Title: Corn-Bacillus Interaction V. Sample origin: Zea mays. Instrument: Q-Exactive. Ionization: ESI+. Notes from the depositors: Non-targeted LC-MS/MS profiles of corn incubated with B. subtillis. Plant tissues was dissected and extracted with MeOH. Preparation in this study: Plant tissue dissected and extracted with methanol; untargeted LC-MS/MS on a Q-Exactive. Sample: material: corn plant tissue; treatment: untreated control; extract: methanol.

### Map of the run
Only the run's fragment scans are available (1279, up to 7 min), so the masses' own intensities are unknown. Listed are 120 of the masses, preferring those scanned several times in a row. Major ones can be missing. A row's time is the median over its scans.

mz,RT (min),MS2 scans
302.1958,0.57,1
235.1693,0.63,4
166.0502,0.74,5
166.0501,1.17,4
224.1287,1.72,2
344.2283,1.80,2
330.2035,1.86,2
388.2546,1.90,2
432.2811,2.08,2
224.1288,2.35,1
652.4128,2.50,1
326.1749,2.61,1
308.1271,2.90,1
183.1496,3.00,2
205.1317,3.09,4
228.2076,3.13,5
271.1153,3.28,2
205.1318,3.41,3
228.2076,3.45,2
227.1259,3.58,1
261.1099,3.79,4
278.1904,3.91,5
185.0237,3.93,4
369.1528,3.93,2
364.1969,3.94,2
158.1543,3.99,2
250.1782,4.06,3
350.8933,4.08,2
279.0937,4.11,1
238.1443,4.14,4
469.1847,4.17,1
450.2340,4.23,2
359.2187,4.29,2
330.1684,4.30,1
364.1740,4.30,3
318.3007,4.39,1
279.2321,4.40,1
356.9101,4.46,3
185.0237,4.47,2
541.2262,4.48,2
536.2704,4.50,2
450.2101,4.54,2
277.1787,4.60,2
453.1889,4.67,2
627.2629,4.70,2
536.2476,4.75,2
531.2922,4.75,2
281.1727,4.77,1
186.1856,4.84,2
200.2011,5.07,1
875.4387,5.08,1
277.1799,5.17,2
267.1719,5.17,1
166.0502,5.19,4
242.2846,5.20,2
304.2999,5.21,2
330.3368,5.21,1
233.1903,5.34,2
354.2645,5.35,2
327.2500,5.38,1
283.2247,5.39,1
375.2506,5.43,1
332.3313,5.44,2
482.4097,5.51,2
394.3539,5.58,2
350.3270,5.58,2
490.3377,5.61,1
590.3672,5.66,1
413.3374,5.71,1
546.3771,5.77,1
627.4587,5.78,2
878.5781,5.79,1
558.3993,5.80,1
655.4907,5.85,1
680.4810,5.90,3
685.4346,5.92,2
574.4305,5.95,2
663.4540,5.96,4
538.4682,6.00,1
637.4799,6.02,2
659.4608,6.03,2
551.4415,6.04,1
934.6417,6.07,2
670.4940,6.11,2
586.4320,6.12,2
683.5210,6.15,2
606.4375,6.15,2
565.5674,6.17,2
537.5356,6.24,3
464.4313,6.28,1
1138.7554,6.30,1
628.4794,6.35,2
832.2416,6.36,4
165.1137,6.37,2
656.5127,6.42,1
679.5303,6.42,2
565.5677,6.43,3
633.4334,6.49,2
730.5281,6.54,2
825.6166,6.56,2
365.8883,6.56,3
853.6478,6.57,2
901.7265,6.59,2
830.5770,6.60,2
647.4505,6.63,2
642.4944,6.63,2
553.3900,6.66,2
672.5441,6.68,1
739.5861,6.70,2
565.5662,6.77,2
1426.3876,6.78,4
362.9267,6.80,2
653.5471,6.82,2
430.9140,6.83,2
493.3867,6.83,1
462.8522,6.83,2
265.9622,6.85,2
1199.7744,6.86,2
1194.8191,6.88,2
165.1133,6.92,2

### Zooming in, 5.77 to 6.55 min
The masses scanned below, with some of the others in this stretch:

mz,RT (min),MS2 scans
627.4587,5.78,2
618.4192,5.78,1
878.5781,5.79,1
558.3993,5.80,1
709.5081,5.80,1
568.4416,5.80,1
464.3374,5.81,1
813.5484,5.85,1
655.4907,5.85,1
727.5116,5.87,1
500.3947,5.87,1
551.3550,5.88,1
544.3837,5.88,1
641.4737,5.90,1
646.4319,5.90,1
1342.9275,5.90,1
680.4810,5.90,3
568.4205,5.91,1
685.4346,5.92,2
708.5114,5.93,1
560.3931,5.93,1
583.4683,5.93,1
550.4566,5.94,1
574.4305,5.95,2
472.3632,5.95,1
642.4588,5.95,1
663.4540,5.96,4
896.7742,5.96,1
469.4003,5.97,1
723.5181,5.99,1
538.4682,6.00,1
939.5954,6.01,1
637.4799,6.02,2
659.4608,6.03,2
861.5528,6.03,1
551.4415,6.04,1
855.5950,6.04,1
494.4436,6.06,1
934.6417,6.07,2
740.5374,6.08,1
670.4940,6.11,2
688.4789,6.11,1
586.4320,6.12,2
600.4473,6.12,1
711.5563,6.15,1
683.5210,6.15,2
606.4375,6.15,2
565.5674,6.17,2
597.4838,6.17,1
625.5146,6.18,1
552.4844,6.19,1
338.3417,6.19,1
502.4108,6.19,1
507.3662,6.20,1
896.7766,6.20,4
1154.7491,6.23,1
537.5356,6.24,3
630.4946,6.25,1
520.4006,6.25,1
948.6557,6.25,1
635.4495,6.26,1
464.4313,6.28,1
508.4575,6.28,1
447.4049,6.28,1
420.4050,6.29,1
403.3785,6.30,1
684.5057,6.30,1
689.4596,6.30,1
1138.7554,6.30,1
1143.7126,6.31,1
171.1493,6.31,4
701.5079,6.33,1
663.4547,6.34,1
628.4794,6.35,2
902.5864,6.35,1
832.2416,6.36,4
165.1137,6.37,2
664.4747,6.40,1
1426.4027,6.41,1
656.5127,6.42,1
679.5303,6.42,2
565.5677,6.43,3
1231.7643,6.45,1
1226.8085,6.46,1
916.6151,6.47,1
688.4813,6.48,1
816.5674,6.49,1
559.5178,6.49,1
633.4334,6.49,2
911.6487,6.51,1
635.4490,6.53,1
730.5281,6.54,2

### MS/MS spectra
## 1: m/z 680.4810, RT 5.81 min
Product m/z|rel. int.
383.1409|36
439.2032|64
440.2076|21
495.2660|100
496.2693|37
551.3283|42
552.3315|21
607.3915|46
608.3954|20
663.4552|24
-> [M+NH4]+ of C42H63O4P, probably Tris(2,4-di-tert-butylphenyl)phosphate, CC(C)(C)c1ccc(OP(=O)(Oc2ccc(C(C)(C)C)cc2C(C)(C)C)Oc2ccc(C(C)(C)C)cc2C(C)(C)C)c(C(C)(C)C)c1. Estimated probability 0.85. Class: Organic phosphoric acids and derivatives.
Annotated peaks:
383.1409 C22H24O4P+
439.2032 C26H32O4P+
495.2660 C30H40O4P+
551.3283 C34H48O4P+
607.3915 C38H56O4P+ (loss of C4H11N)
663.4552 C42H64O4P+ (loss of NH3)
Structure candidates for C42H63O4P [M+NH4]+, most likely first:
Tris(2,4-di-tert-butylphenyl)phosphate, CC(C)(C)c1ccc(OP(=O)(Oc2ccc(C(C)(C)C)cc2C(C)(C)C)Oc2ccc(C(C)(C)C)cc2C(C)(C)C)c(C(C)(C)C)c1: 0.85
not listed: 0.15

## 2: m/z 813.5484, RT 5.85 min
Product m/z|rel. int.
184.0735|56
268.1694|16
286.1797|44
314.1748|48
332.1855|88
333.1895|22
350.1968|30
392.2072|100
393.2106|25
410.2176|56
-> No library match. Formula: undetermined.

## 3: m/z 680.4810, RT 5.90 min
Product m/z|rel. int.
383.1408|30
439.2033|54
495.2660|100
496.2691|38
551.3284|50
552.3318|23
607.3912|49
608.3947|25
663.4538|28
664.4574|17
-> [M+NH4]+ of C42H63O4P, probably Tris(2,4-di-tert-butylphenyl)phosphate, CC(C)(C)c1ccc(OP(=O)(Oc2ccc(C(C)(C)C)cc2C(C)(C)C)Oc2ccc(C(C)(C)C)cc2C(C)(C)C)c(C(C)(C)C)c1. Estimated probability 0.86. Class: Organic phosphoric acids and derivatives.
Annotated peaks:
383.1408 C22H24O4P+
439.2033 C26H32O4P+
495.2660 C30H40O4P+
551.3284 C34H48O4P+
607.3912 C38H56O4P+ (loss of C4H11N)
663.4538 C42H64O4P+ (loss of NH3)
Structure candidates for C42H63O4P [M+NH4]+, most likely first:
Tris(2,4-di-tert-butylphenyl)phosphate, CC(C)(C)c1ccc(OP(=O)(Oc2ccc(C(C)(C)C)cc2C(C)(C)C)Oc2ccc(C(C)(C)C)cc2C(C)(C)C)c(C(C)(C)C)c1: 0.86
not listed: 0.14

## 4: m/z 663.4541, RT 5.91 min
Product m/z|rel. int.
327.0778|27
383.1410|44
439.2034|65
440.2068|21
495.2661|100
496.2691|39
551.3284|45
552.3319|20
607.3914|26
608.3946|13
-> Comes out with scan 1, and together they fit one molecule, C42H63O4P, as [M+NH4]+ there and [M+H]+ here. Putatively Tris(2,4-di-tert-butylphenyl)phosphate (C42H63O4P, [M+H]+): CC(C)(C)c1ccc(OP(=O)(Oc2ccc(C(C)(C)C)cc2C(C)(C)C)Oc2ccc(C(C)(C)C)cc2C(C)(C)C)c(C(C)(C)C)c1. Compound class: Organic phosphoric acids and derivatives.
Annotated peaks:
327.0778 C18H16O4P+
383.1410 C22H24O4P+
439.2034 C26H32O4P+
495.2661 C30H40O4P+
551.3284 C34H48O4P+
607.3914 C38H56O4P+ (loss of C4H8)

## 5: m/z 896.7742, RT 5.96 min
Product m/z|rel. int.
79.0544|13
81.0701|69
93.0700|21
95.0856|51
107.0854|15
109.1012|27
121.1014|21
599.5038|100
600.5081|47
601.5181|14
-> Level 3: TG 54:6 | C57H98O6 | [M+NH4]+. Only the total of carbons and double bonds is known.
Annotated peaks:
79.0544 C6H7+
81.0701 C6H9+
93.0700 C7H9+
95.0856 C7H11+
107.0854 C8H11+
109.1012 C8H13+
121.1014 C9H13+
599.5038 C39H67O4+
601.5181 C39H69O4+

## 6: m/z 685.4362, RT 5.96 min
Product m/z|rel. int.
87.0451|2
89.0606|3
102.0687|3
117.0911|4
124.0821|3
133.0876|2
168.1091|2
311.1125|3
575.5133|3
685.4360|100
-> Appears at about the same time as scan 1, and the two masses fit one molecule, C42H63O4P, as [M+NH4]+ there and [M+Na]+ here. That would make the ion C42H63NaO4P+.

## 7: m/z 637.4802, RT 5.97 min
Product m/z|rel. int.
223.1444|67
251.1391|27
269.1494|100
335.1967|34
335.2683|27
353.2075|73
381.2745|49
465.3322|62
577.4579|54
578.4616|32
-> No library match. Formula: undetermined. Mass differences fit C2H4O2 to 577.4579.

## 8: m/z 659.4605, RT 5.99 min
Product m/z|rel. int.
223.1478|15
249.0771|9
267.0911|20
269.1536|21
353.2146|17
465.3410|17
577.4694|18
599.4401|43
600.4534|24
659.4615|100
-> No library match. Formula: undetermined. Mass differences fit C2H4O2 to 599.4401.

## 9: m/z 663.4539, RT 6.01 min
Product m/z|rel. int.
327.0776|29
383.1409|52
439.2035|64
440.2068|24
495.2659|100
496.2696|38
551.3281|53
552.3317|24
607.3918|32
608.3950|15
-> Comes out with scan 1, and together they fit one molecule, C42H63O4P, as [M+NH4]+ there and [M+H]+ here. [M+H]+ of Tris(2,4-di-tert-butylphenyl)phosphate (C42H63O4P); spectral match. CC(C)(C)c1ccc(OP(=O)(Oc2ccc(C(C)(C)C)cc2C(C)(C)C)Oc2ccc(C(C)(C)C)cc2C(C)(C)C)c(C(C)(C)C)c1. Compound class: Organic acids and derivatives / Organic phosphoric acids and derivatives.
Annotated peaks:
327.0776 C18H16O4P+
383.1409 C22H24O4P+
439.2035 C26H32O4P+
495.2659 C30H40O4P+
551.3281 C34H48O4P+
607.3918 C38H56O4P+ (loss of C4H8)

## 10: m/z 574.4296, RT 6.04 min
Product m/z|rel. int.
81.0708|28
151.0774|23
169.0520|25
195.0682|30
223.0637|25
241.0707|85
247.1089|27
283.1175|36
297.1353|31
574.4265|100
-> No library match. Formula: undetermined.

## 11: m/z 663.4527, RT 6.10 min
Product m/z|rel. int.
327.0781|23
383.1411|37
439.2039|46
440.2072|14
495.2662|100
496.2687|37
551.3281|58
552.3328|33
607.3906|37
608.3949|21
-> This mass peaks at the same time as that of scan 1, and the two masses fit one molecule, C42H63O4P, as [M+NH4]+ there and [M+H]+ here. [M+H]+ of Tris(2,4-di-tert-butylphenyl)phosphate (C42H63O4P); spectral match. CC(C)(C)c1ccc(OP(=O)(Oc2ccc(C(C)(C)C)cc2C(C)(C)C)Oc2ccc(C(C)(C)C)cc2C(C)(C)C)c(C(C)(C)C)c1. Class: Organic phosphoric acids and derivatives.
Annotated peaks:
327.0781 C18H16O4P+
383.1411 C22H24O4P+
439.2039 C26H32O4P+
495.2662 C30H40O4P+
551.3281 C34H48O4P+
607.3906 C38H56O4P+ (loss of C4H8)

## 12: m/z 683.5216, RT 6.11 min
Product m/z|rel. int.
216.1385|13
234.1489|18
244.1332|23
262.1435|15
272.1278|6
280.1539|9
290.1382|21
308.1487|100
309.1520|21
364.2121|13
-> Best ion formula, uncertain: C38H71N2O8+. Estimated probability 0.58.
Annotated peaks:
216.1385 C14H18NO+
234.1489 C14H20NO2+
244.1332 C15H18NO2+
262.1435 C15H20NO3+
272.1278 C16H18NO3+
280.1539 C15H22NO4+
290.1382 C16H20NO4+
308.1487 C16H22NO5+
364.2121 C20H30NO5+

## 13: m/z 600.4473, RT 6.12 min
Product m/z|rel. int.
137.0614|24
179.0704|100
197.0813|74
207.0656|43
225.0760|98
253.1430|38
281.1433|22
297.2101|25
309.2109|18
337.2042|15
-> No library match. Formula: undetermined.

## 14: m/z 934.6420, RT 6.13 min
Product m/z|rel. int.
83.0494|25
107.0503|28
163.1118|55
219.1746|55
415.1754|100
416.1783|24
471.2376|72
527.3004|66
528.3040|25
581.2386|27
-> [M+NH4]+ of C56H84O10, probably CC(C)(C)c1cc(CCC(=O)OCC(CO)(COC(=O)CCc2cc(C(C)(C)C)c(O)c(C(C)(C)C)c2)COC(=O)CCc2cc(C(C)(C)C)c(O)c(C(C)(C)C)c2)cc(C(C)(C)C)c1O. Estimated probability 0.74.
Annotated peaks:
83.0494 C5H7O+
163.1118 C11H15O+
219.1746 C15H23O+
415.1754 C23H27O7+
471.2376 C27H35O7+
527.3004 C31H43O7+
581.2386 C32H37O10+
Structure candidates for C56H84O10 [M+NH4]+, most likely first:
CC(C)(C)c1cc(CCC(=O)OCC(CO)(COC(=O)CCc2cc(C(C)(C)C)c(O)c(C(C)(C)C)c2)COC(=O)CCc2cc(C(C)(C)C)c(O)c(C(C)(C)C)c2)cc(C(C)(C)C)c1O: 0.74
not listed: 0.26

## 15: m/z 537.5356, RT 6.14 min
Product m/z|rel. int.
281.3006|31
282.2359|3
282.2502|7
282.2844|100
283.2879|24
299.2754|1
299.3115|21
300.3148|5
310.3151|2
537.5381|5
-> Best ion formula, uncertain: C34H69N2O2+. The call may need more than this one scan. Much of the strong signal is not assigned to this ion.

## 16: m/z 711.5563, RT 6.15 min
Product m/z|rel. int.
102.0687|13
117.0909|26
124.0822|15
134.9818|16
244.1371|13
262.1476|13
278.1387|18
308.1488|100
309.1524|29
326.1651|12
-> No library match. Formula: undetermined.

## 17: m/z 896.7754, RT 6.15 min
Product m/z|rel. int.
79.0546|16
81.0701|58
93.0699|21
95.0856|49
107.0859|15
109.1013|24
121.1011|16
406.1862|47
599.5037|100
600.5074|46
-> Level 3: TG 54:6 | C57H98O6 | [M+NH4]+.
Annotated peaks:
79.0546 C6H7+
81.0701 C6H9+
93.0699 C7H9+
95.0856 C7H11+
107.0859 C8H11+
109.1013 C8H13+
121.1011 C9H13+
599.5037 C39H67O4+

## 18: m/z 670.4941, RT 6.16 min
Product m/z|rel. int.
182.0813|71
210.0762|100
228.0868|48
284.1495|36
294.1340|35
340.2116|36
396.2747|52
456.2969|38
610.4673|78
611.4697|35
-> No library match. Formula: undetermined.

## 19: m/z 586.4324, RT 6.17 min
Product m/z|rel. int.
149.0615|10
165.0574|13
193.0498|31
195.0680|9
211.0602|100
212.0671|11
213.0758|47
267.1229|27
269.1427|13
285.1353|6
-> Best ion formula, uncertain: C32H60NO8+. Estimated probability 0.62.
Annotated peaks:
165.0574 C12H7N+•
193.0498 C10H9O4+
211.0602 C10H11O5+
212.0671 C10H12O5+•
213.0758 C10H13O5+
267.1229 C14H19O5+
269.1427 C17H19NO2+•
285.1353 C14H21O6+

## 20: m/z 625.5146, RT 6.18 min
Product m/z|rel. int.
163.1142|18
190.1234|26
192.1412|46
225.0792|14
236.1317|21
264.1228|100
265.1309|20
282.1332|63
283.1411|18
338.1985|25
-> Best ion formula, uncertain: C39H70NaO4+. This ion alone may not settle the call. Much of the strong signal is not assigned to this ion.

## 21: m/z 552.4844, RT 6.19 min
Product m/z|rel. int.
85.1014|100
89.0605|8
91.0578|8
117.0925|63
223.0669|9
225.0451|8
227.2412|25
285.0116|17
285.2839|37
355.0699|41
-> The ion is C30H66NO7+. This scan alone may not settle the call.

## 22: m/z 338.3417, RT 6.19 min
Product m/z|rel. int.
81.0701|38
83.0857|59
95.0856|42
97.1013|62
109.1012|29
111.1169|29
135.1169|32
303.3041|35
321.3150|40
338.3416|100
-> Likely formula C22H43NO ([M+H]+, ion C22H44NO+). Estimated probability 0.98. Class: Fatty Acyls.
Annotated peaks:
81.0701 C6H9+
83.0857 C6H11+
95.0856 C7H11+
97.1013 C7H13+
109.1012 C8H13+
111.1169 C8H15+
135.1169 C10H15+
303.3041 C22H39+ (loss of H2O + NH3)
321.3150 C22H41O+ (loss of NH3)
338.3416 precursor

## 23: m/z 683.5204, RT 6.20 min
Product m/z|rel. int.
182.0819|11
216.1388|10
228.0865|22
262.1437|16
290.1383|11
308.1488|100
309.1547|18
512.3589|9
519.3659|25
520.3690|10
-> Best ion formula, uncertain: C38H71N2O8+. This ion alone may not settle the call. Estimated probability 0.58.
Annotated peaks:
182.0819 C9H12NO3+
216.1388 C14H18NO+
228.0865 C10H14NO5+
262.1437 C15H20NO3+
290.1383 C16H20NO4+
308.1488 C16H22NO5+
512.3589 C28H50NO7+
519.3659 C26H51N2O8+

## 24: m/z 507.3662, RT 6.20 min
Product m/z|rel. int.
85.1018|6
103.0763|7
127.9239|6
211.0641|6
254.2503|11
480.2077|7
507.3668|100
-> The ion is C28H52NaO6+. This ion alone may not settle the call.

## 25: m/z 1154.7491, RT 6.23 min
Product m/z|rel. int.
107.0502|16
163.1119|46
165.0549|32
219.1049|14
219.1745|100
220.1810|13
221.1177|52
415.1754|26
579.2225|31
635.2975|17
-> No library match. Formula: undetermined.

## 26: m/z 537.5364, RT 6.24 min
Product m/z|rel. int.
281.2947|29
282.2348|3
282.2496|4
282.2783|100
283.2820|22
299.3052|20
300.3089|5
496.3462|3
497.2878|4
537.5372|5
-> Tentatively N-[2-(hexadecanoylamino)ethyl]hexadecanamide, CCCCCCCCCCCCCCCC(=O)NCCNC(=O)CCCCCCCCCCCCCCC or a related isomer (C34H68N2O2, [M+H]+). Estimated probability 0.68. Class: Fatty Acyls.
Annotated peaks:
281.2947 C18H37N2+
282.2783 C18H36NO+
299.3052 C18H39N2O+
537.5372 precursor

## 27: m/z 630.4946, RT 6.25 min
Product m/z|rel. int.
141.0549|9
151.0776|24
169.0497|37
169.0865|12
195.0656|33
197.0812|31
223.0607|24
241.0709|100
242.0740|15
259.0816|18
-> Likely formula C35H64O8 ([M+NH4]+, ion C35H68NO8+). Estimated probability 0.78.
Annotated peaks:
141.0549 C7H9O3+
169.0497 C8H9O4+
169.0865 C9H13O3+
195.0656 C10H11O4+
197.0812 C10H13O4+
223.0607 C11H11O5+
241.0709 C11H13O6+
259.0816 C11H15O7+

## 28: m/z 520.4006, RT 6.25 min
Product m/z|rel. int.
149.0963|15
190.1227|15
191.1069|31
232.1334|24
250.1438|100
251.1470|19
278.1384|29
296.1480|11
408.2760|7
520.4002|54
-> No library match. Ranked ion formulas (unconfirmed): C31H54NO5+ 0.74. If C31H54NO5+: peaks explained: 408.2760 C23H38NO5+, 296.1480 C15H22NO5+, 278.1384 C15H20NO4+, 250.1438 C14H20NO3+, 232.1334 C14H18NO2+, 191.1069 C12H15O2+, 190.1227 C12H16NO+, 149.0963 C10H13O+.

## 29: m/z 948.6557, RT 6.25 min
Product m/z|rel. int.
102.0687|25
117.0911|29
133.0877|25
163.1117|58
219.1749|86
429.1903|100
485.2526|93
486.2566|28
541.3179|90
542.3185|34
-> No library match. Formula: undetermined.

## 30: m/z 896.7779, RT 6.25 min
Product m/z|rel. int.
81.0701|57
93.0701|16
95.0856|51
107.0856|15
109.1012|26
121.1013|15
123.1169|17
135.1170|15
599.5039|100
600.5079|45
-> Likely formula C57H98O6 ([M+NH4]+, ion C57H102NO6+). Estimated probability 0.98. Class: Glycerolipids.
Annotated peaks:
81.0701 C6H9+
93.0701 C7H9+
95.0856 C7H11+
107.0856 C8H11+
109.1012 C8H13+
121.1013 C9H13+
123.1169 C9H15+
135.1170 C10H15+
599.5039 C39H67O4+

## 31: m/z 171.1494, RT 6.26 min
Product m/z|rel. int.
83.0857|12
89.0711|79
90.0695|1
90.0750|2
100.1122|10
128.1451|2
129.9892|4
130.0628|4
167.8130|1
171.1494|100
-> Likely formula C9H18N2O ([M+H]+, ion C9H19N2O+). Estimated probability 0.96.
Annotated peaks:
83.0857 C6H11+ (loss of C3H8N2O)
89.0711 C3H9N2O+ (loss of C6H10)
100.1122 C6H14N+ (loss of C3H5NO)
171.1494 precursor
Structure candidates for C9H18N2O [M+H]+, most likely first:
1-Cyclohexyl-3-ethylurea, CCNC(=O)NC1CCCCC1: 0.23
2-amino-N-cyclohexylpropanamide, CC(N)C(=O)NC1CCCCC1: 0.07
not listed: 0.70

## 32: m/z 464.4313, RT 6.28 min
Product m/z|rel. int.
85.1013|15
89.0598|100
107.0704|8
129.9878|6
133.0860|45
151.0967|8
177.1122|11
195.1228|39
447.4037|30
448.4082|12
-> Tentatively 2-[2-[2-(2-octadecoxyethoxy)ethoxy]ethoxy]ethanol, CCCCCCCCCCCCCCCCCCOCCOCCOCCOCCO or a related isomer (C26H54O5, [M+NH4]+). Estimated probability 0.69. Class: Organooxygen compounds.
Annotated peaks:
85.1013 C6H13+
107.0704 C4H11O3+
151.0967 C6H15O4+
195.1228 C8H19O5+
447.4037 C26H55O5+ (loss of NH3)

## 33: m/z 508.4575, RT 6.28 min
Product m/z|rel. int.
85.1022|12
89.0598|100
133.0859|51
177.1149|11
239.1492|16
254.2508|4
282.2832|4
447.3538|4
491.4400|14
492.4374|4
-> Tentatively 2-[2-[2-[2-(2-octadecoxyethoxy)ethoxy]ethoxy]ethoxy]ethanol, CCCCCCCCCCCCCCCCCCOCCOCCOCCOCCOCCO or a related isomer (C28H58O6, [M+NH4]+). Estimated probability 0.57. Class: Organooxygen compounds.
Annotated peaks:
85.1022 C6H13+
239.1492 C10H23O6+

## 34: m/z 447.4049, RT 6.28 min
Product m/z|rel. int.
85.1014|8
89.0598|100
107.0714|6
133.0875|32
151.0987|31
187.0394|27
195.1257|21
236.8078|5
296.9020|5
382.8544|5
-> Comes out with scan 32, and the two masses fit one molecule, C26H54O5, as [M+NH4]+ there and [M+H]+ here. The ion is then C26H55O5+.

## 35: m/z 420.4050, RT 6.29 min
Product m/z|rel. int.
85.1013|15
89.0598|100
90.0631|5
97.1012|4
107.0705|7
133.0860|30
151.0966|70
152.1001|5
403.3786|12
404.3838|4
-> Tentatively 2-[2-(2-octadecoxyethoxy)ethoxy]ethanol, CCCCCCCCCCCCCCCCCCOCCOCCOCCO or a related isomer (C24H50O4, [M+NH4]+). Estimated probability 0.66. Class: Organooxygen compounds.
Annotated peaks:
85.1013 C6H13+
97.1012 C7H13+
107.0705 C4H11O3+
151.0966 C6H15O4+
403.3786 C24H51O4+ (loss of NH3)

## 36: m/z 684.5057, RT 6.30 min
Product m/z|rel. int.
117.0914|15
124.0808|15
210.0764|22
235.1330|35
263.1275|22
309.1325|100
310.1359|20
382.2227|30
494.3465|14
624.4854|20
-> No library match. Formula: undetermined. Mass differences fit C2H4O2 to 624.4854.

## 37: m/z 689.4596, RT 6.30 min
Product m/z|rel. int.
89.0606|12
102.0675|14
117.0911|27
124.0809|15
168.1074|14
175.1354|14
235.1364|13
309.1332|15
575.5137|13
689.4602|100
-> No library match. Formula: undetermined.

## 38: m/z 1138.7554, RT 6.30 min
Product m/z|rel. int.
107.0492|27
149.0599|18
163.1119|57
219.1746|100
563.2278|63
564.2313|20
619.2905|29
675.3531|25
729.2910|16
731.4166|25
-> Best ion formula, uncertain: C69H104NO12+. Estimated probability 0.55.
Annotated peaks:
107.0492 C7H7O+
149.0599 C9H9O2+
163.1119 C11H15O+
219.1746 C15H23O+
675.3531 C40H51O9+
729.2910 C41H45O12+
731.4166 C44H59O9+
Structure candidates for C69H100O12 [M+NH4]+, most likely first:
CC(C)(C)c1cc(CCC(=O)OC(OC(=O)CCc2cc(C(C)(C)C)c(O)c(C(C)(C)C)c2)(OC(=O)CCc2cc(C(C)(C)C)c(O)c(C(C)(C)C)c2)OC(=O)CCc2cc(C(C)(C)C)c(O)c(C(C)(C)C)c2)cc(C(C)(C)C)c1O: 0.11
CC(C)(C)c1cc(CCC(=O)OCC(COC(=O)CCc2cc(C(C)(C)C)c(O)c(C(C)(C)C)c2)(COC(=O)CCc2cc(C(C)(C)C)c(O)c(C(C)(C)C)c2)COC(=O)CCc2cc(C(C)(C)C)c(O)c(C(C)(C)C)c2)ccc1O: 0.09
not listed: 0.80

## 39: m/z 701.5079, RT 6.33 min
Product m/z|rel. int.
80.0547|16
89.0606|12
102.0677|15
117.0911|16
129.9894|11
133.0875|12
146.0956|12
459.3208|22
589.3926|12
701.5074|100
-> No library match. Formula: undetermined.

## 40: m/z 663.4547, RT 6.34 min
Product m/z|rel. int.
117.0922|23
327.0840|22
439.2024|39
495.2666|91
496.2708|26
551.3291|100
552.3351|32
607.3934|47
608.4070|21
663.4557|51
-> C42H63O4P, [M+H]+: Tris(2,4-di-tert-butylphenyl)phosphate or an isomer (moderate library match). CC(C)(C)c1ccc(OP(=O)(Oc2ccc(C(C)(C)C)cc2C(C)(C)C)Oc2ccc(C(C)(C)C)cc2C(C)(C)C)c(C(C)(C)C)c1. Belongs to Organic phosphoric acids and derivatives.
Annotated peaks:
439.2024 C26H32O4P+
495.2666 C30H40O4P+
551.3291 C34H48O4P+
607.3934 C38H56O4P+ (loss of C4H8)
663.4557 precursor

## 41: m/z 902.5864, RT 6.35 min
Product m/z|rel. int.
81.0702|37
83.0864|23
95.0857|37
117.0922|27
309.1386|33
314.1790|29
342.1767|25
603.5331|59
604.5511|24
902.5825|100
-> Best ion formula, uncertain: C56H77N4O6+. The selected precursor is its M+1 isotope peak. Estimated probability 0.67.

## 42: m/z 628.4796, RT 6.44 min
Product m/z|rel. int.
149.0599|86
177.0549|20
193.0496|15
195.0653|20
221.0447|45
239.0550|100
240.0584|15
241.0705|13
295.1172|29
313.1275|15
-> Best ion formula, uncertain: C35H66NO8+. Estimated probability 0.64.
Annotated peaks:
149.0599 C9H9O2+
177.0549 C10H9O3+
193.0496 C10H9O4+
195.0653 C10H11O4+
221.0447 C11H9O5+
239.0550 C11H11O6+
241.0705 C11H13O6+
295.1172 C15H19O6+
313.1275 C15H21O7+

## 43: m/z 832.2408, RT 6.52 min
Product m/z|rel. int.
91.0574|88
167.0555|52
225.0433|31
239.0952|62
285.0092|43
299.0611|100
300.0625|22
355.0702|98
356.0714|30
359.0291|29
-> Reads as siloxane background ion. Estimated probability 0.95.

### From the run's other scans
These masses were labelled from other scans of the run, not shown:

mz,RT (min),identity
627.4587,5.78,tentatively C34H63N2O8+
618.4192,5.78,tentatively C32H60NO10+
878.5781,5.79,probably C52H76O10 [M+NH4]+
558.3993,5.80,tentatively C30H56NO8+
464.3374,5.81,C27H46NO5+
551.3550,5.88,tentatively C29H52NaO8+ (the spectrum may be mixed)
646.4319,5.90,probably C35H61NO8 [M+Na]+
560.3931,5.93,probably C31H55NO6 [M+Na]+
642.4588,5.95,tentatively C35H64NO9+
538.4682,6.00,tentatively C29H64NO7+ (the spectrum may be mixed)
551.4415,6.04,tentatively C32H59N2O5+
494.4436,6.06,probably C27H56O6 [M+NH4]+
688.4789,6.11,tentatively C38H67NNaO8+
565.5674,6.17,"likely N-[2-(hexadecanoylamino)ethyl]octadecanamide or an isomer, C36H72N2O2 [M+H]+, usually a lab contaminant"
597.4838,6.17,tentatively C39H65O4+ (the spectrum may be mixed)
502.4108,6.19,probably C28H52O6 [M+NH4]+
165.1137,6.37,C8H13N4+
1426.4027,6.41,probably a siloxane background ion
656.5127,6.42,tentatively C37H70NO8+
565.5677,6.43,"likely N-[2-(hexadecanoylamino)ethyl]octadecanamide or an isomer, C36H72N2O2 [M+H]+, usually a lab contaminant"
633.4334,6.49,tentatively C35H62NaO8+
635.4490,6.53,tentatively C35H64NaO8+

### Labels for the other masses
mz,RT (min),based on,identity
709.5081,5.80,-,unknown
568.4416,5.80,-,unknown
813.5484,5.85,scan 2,unknown
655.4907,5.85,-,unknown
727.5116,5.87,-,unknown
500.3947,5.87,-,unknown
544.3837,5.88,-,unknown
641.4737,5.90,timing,probably [M+NH4]+ of the molecule that gives 646.4319 (C35H61NO8)
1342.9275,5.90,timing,"probably [2M+NH4]+ of the molecule that gives 663.4540 (putatively Tris(2,4-di-tert-butylphenyl)phosphate), usually a lab contaminant"
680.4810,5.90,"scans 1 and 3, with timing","probably [M+NH4]+ of the molecule that gives 663.4540 (putatively Tris(2,4-di-tert-butylphenyl)phosphate), usually a lab contaminant"
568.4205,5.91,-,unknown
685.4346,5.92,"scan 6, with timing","probably [M+Na]+ of the molecule that gives 663.4540 (putatively Tris(2,4-di-tert-butylphenyl)phosphate), usually a lab contaminant"
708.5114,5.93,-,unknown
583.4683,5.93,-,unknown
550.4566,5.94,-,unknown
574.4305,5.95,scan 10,unknown
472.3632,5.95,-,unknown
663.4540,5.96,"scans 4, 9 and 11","putatively Tris(2,4-di-tert-butylphenyl)phosphate, C42H63O4P [M+H]+, usually a lab contaminant"
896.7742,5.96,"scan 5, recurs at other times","TG 54:6, C57H98O6 [M+NH4]+ (perhaps background, or a peak's tail)"
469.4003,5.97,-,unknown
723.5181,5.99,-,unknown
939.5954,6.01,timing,"probably [M+Na]+ of the molecule that gives 934.6417 (C56H84O10), usually a lab contaminant"
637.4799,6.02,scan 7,unknown
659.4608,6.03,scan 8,unknown
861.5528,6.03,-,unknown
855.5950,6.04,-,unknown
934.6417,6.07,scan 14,"likely CC(C)(C)c1cc(CCC(=O)OCC(CO)(COC(=O)CCc2cc(C(C)(C)C)c(O)c(C(C)(C)C)c2)COC(=O)CCc2cc(C(C)(C)C)c(O)c(C(C)(C)C)c2)cc(C(C)(C)C)c1O, C56H84O10 [M+NH4]+, usually a lab contaminant"
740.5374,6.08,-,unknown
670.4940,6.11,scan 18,unknown
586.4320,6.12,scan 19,tentatively C32H60NO8+
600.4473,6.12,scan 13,unknown
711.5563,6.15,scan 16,unknown
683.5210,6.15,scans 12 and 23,tentatively C38H71N2O8+
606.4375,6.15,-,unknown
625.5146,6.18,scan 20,tentatively C39H70NaO4+ (the spectrum may be mixed)
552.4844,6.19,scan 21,probably C30H66NO7+
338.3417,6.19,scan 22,probably C22H43NO [M+H]+
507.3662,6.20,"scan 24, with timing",probably [M+Na]+ of the molecule that gives 502.4108 (C28H52O6)
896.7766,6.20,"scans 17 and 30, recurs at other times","TG 54:6, C57H98O6 [M+NH4]+ (perhaps background, or a peak's tail)"
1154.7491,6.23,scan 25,unknown
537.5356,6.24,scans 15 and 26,"tentatively N-[2-(hexadecanoylamino)ethyl]hexadecanamide or an isomer, C34H68N2O2 [M+H]+, usually a lab contaminant"
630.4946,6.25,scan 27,probably C35H64O8 [M+NH4]+
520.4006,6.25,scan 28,unknown
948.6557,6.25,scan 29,unknown
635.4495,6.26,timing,probably [M+Na]+ of the molecule that gives 630.4946 (C35H64O8)
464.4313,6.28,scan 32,"tentatively 2-[2-[2-(2-octadecoxyethoxy)ethoxy]ethoxy]ethanol or an isomer, C26H54O5 [M+NH4]+, usually a lab contaminant"
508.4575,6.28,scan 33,"tentatively 2-[2-[2-[2-(2-octadecoxyethoxy)ethoxy]ethoxy]ethoxy]ethanol or an isomer, C28H58O6 [M+NH4]+, usually a lab contaminant"
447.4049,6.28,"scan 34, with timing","probably [M+H]+ of the molecule that gives 464.4313 (C26H54O5), usually a lab contaminant"
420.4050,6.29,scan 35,"tentatively 2-[2-(2-octadecoxyethoxy)ethoxy]ethanol or an isomer, C24H50O4 [M+NH4]+, usually a lab contaminant"
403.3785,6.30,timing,"probably [M+H]+ of the molecule that gives 420.4050 (tentatively 2-[2-(2-octadecoxyethoxy)ethoxy]ethanol or an isomer), usually a lab contaminant"
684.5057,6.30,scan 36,unknown
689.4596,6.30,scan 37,unknown
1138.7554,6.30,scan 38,tentatively C69H104NO12+
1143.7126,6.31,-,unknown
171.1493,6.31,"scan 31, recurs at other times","probably C9H18N2O [M+H]+ (perhaps background, or a peak's tail)"
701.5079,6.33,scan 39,unknown
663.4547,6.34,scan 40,"tentatively Tris(2,4-di-tert-butylphenyl)phosphate or an isomer, C42H63O4P [M+H]+, usually a lab contaminant"
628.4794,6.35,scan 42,tentatively C35H66NO8+
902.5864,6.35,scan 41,perhaps an isotope peak of C56H77N4O6+
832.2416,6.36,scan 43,probably a siloxane background ion
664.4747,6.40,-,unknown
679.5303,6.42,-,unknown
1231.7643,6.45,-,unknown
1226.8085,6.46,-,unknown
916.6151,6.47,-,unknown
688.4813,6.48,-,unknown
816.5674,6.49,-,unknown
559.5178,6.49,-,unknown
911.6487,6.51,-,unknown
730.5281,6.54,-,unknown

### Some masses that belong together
- At 5.90 min, 2 masses probably come from one molecule, C35H61NO8: 646.4319 [M+Na]+ and 641.4737 [M+NH4]+.
- At 5.96 min, 4 masses probably come from one molecule, putatively Tris(2,4-di-tert-butylphenyl)phosphate (C42H63O4P), usually a lab contaminant: 663.4540 [M+H]+, 685.4346 [M+Na]+, 680.4810 [M+NH4]+ and 1342.9275 [2M+NH4]+.
- At 6.07 min, 2 masses probably come from one molecule, likely CC(C)(C)c1cc(CCC(=O)OCC(CO)(COC(=O)CCc2cc(C(C)(C)C)c(O)c(C(C)(C)C)c2)COC(=O)CCc2cc(C(C)(C)C)c(O)c(C(C)(C)C)c2)cc(C(C)(C)C)c1O (C56H84O10), usually a lab contaminant: 934.6417 [M+NH4]+ and 939.5954 [M+Na]+.
- At 6.19 min, 2 masses probably come from one molecule, C28H52O6: 502.4108 [M+NH4]+ and 507.3662 [M+Na]+.
- At 6.25 min, 2 masses probably come from one molecule, C35H64O8: 630.4946 [M+NH4]+ and 635.4495 [M+Na]+.
- At 6.28 min, 2 masses probably come from one molecule, tentatively 2-[2-[2-(2-octadecoxyethoxy)ethoxy]ethoxy]ethanol or an isomer (C26H54O5), usually a lab contaminant: 464.4313 [M+NH4]+ and 447.4049 [M+H]+.
- At 6.29 min, 2 masses probably come from one molecule, tentatively 2-[2-(2-octadecoxyethoxy)ethoxy]ethanol or an isomer (C24H50O4), usually a lab contaminant: 420.4050 [M+NH4]+ and 403.3785 [M+H]+.